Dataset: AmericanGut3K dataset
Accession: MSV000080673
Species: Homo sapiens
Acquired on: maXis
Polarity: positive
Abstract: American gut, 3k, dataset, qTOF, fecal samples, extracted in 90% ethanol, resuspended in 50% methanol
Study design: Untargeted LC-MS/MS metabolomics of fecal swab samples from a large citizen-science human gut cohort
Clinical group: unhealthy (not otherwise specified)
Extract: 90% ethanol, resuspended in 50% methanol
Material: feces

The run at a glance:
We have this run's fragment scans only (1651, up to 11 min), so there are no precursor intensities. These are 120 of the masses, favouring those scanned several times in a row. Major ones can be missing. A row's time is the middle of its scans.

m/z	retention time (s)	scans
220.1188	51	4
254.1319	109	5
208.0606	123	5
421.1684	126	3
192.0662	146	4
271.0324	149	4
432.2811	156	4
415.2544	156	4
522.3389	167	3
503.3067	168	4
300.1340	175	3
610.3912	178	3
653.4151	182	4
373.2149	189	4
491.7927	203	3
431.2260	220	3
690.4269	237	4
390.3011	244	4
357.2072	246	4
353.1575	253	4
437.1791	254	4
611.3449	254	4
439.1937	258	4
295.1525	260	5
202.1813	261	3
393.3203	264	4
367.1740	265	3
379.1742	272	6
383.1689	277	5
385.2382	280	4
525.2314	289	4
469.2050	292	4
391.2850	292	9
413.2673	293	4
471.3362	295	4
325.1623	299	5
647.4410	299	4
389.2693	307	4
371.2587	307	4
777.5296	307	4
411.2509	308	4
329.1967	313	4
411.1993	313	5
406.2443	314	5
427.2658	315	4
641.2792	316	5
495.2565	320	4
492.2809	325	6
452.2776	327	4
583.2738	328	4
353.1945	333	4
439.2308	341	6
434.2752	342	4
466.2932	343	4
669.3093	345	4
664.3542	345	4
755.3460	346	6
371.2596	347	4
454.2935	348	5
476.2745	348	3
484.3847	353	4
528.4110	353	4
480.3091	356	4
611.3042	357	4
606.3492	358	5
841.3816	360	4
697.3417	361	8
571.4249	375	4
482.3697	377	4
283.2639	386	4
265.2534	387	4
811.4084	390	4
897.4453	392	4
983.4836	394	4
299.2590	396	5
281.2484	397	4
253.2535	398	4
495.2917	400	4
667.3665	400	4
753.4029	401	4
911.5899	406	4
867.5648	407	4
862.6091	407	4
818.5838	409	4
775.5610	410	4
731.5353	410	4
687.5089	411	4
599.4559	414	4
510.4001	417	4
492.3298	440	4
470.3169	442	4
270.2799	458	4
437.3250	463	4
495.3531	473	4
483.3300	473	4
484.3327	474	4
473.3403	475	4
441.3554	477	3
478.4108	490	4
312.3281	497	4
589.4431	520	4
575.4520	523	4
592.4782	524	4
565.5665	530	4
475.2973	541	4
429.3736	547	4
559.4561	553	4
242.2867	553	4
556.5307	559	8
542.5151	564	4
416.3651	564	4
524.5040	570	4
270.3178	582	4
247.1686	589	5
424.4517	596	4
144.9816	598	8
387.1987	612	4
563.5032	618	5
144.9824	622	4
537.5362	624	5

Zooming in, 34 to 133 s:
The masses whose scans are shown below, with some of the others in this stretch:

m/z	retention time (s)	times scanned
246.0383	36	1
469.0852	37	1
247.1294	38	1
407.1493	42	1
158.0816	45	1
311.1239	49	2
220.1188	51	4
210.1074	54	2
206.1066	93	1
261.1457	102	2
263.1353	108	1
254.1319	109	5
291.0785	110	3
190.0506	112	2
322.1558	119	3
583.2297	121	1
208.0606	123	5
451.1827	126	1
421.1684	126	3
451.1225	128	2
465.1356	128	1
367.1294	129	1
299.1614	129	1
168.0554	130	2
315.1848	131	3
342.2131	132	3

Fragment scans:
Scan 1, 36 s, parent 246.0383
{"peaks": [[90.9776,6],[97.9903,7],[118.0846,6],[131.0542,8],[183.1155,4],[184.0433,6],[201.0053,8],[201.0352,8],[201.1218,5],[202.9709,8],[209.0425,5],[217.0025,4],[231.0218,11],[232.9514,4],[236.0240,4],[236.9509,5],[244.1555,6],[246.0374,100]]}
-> Tentative composition C10H9NNaO5+. This ion alone may not settle the call.

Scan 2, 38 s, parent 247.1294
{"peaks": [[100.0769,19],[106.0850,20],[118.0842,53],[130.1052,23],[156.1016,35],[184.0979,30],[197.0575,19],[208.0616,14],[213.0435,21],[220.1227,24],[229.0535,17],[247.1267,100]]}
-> Composition C10H19N2O5+; not identified further. A better scan would help confirm this.

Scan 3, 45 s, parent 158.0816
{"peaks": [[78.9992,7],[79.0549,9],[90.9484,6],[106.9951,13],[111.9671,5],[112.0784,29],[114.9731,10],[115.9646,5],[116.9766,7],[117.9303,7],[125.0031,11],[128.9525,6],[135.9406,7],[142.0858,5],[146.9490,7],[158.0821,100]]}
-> Composition C7H12NO3+; not identified further.

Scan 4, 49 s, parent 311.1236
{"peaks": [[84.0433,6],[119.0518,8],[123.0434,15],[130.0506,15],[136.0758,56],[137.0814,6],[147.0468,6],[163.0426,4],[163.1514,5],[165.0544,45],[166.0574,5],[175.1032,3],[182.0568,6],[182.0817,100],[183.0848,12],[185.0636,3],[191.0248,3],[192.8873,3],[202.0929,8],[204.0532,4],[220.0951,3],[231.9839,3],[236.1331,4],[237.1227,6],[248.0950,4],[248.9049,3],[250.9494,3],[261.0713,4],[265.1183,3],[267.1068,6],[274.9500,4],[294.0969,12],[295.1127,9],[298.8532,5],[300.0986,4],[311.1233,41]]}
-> [M+H]+ of C14H18N2O6; best candidate, uncertain: Glutamyltyrosine, NC(CCC(=O)NC(Cc1ccc(O)cc1)C(=O)O)C(=O)O. Estimated probability 0.55.
Candidates for C14H18N2O6 [M+H]+, with the chance of each: Glutamyltyrosine, NC(CCC(=O)NC(Cc1ccc(O)cc1)C(=O)O)C(=O)O (0.55); none of these (0.45)
Annotated peaks: m/z 130.0506 C5H8NO3+; m/z 136.0758 C8H10NO+; m/z 165.0544 C9H9O3+; m/z 182.0817 C9H12NO3+; m/z 294.0969 C14H16NO6+ (NH3 lost); m/z 311.1233 C14H19N2O6+ precursor

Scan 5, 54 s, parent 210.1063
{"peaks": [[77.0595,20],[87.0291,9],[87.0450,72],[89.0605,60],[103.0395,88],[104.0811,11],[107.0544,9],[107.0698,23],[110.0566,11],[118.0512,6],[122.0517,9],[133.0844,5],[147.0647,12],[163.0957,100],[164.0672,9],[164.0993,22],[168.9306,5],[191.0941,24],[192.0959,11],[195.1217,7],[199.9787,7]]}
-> Low-mass fragments fit 107.0698 C4H11O3+, 77.0595 C3H9O2+.

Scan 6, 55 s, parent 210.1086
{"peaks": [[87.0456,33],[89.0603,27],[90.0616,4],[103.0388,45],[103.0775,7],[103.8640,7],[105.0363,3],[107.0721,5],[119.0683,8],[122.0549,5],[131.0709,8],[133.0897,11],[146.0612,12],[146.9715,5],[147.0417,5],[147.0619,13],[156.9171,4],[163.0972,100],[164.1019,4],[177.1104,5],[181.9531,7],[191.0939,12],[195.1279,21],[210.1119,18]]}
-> Low-mass fragments fit 103.0388 C4H7O3+.

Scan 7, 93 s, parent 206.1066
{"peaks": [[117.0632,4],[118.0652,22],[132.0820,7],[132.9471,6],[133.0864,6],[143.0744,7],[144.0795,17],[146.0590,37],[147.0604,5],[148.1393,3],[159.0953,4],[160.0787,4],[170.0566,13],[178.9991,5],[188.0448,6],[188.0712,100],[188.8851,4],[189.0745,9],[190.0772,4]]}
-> Low-mass fragments fit 132.0820 C9H10N+.

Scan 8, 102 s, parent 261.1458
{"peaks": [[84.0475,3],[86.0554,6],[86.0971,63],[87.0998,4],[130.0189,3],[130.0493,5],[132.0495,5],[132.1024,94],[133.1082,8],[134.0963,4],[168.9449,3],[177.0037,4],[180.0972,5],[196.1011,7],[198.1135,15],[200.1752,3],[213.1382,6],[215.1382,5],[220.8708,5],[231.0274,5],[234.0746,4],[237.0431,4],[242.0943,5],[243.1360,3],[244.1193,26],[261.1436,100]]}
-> Ion C11H21N2O5+, likely [M+H]+ of C11H20N2O5; structure open. Estimated probability 0.87. Class: Carboxylic acids and derivatives. A better scan would help confirm this.
Candidates for C11H20N2O5 [M+H]+, with the chance of each: gamma-Glutamylleucine, CC(C)CC(NC(=O)CCC(N)C(=O)O)C(=O)O (0.31); gamma-Glu-Ile, CCC(C)C(NC(=O)CCC(N)C(=O)O)C(=O)O (0.21); 2-[[(4S)-4-amino-4-carboxybutanoyl]amino]hexanoic acid, CCCCC(NC(=O)CCC(N)C(=O)O)C(=O)O (0.03); none of these (0.45)
Annotated peaks: m/z 86.0971 C5H12N+; m/z 132.1024 C6H14NO2+; m/z 134.0963 C9H12N+; m/z 198.1135 C10H16NO3+ (CH5NO2 lost); m/z 244.1193 C11H18NO5+ (NH3 lost); m/z 261.1436 C11H21N2O5+ precursor

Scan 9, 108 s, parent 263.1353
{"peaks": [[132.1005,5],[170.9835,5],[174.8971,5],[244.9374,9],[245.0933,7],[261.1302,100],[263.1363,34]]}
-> Tentative composition C12H20N2NaO3+. This ion alone may not settle the call.

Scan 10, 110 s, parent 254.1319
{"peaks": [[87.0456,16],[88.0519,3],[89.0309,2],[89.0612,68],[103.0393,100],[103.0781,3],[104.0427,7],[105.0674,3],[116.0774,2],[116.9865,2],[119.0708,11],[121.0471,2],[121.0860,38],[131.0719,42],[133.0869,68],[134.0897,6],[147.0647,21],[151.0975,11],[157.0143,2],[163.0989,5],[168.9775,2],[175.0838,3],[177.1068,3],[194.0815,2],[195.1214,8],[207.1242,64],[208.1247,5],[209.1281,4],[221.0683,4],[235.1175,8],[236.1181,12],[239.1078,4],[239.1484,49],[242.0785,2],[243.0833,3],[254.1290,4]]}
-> Unknown.

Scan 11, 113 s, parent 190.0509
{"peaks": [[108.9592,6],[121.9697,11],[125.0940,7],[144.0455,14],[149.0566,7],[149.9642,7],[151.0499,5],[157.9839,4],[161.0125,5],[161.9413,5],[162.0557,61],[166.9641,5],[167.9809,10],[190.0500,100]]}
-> Ion C10H8NO3+, likely [M+H]+ of C10H7NO3; structure open. A better scan would help confirm this. Estimated probability 0.88.
Candidates for C10H7NO3 [M+H]+, with the chance of each: Kynurenic acid, O=C(O)c1cc(=O)c2ccccc2[nH]1 (0.23); 8-hydroxy-2-quinolinecarboxylic acid, O=C(O)c1ccc2cccc(O)c2n1 (0.06); none of these (0.71)
Annotated peaks: m/z 144.0455 C9H6NO+ (CH2O2 lost); m/z 162.0557 C9H8NO2+ (CO lost); m/z 190.0500 C10H8NO3+ precursor

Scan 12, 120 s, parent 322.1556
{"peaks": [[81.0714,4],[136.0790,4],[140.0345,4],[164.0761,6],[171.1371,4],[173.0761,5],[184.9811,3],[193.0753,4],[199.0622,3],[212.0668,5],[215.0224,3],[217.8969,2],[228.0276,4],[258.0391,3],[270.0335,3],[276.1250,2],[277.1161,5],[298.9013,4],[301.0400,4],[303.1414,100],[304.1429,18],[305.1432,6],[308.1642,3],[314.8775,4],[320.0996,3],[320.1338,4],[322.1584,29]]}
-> Tentative composition C19H20N3O2+. A better scan would help confirm this.

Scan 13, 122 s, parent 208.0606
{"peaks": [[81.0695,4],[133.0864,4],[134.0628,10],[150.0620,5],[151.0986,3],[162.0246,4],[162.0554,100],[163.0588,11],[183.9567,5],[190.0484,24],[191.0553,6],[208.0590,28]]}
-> Ion C10H10NO4+, likely [M+H]+ of C10H9NO4; structure open. A better scan would help confirm this. Estimated probability 0.92.
Annotated peaks: m/z 162.0554 C9H8NO2+ (CH2O2 lost); m/z 208.0590 C10H10NO4+ precursor

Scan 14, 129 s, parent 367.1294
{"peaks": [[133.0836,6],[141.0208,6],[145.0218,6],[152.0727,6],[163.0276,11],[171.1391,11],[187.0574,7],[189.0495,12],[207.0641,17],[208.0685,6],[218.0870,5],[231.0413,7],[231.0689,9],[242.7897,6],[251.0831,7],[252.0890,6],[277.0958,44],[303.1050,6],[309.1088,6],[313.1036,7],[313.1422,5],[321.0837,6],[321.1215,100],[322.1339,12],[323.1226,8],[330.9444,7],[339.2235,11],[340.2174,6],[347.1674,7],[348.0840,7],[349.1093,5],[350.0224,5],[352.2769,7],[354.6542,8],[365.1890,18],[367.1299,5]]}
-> Tentative composition C20H19N2O5+. A better scan would help confirm this.

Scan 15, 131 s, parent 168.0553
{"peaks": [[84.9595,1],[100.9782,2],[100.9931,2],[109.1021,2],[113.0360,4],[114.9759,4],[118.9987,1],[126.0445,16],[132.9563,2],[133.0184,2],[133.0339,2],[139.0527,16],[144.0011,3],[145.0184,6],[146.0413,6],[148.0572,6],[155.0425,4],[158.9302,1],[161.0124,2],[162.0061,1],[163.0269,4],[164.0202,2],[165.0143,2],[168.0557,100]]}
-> Losses from the precursor: H2O + NH3 to 133.0184, C2H2O to 126.0445.

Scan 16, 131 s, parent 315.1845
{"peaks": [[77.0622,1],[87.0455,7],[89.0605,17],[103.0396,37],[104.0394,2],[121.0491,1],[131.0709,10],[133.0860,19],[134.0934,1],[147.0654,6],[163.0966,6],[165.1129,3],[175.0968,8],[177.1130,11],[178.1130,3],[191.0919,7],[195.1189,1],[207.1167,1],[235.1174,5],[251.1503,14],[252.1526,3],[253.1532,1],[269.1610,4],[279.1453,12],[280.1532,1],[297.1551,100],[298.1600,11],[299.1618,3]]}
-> Probably not a sample metabolite as such: magnesium adduct ion, MgC15H31O3S+. Estimated probability 0.50.

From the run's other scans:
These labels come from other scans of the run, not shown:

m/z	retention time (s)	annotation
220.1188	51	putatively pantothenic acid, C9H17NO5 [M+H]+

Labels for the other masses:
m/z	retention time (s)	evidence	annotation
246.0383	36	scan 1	tentatively C10H9NNaO5+
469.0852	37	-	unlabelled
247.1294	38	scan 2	probably C10H19N2O5+
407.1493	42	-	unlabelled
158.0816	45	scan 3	probably C7H12NO3+
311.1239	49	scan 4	tentatively Glutamyltyrosine, C14H18N2O6 [M+H]+
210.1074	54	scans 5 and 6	unlabelled
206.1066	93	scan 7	unlabelled
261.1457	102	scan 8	probably C11H20N2O5 [M+H]+
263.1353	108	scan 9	tentatively C12H20N2NaO3+
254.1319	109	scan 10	unlabelled
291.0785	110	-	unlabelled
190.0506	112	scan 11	probably C10H7NO3 [M+H]+
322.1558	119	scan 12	tentatively C19H20N3O2+
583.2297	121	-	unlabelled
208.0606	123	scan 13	probably C10H9NO4 [M+H]+
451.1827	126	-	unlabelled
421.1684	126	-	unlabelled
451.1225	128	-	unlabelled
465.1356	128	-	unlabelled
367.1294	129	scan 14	tentatively C20H19N2O5+
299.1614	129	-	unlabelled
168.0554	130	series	probably a PEG-type polymer or detergent, in a series with steps of C2H4O
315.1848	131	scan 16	probably a magnesium adduct ion
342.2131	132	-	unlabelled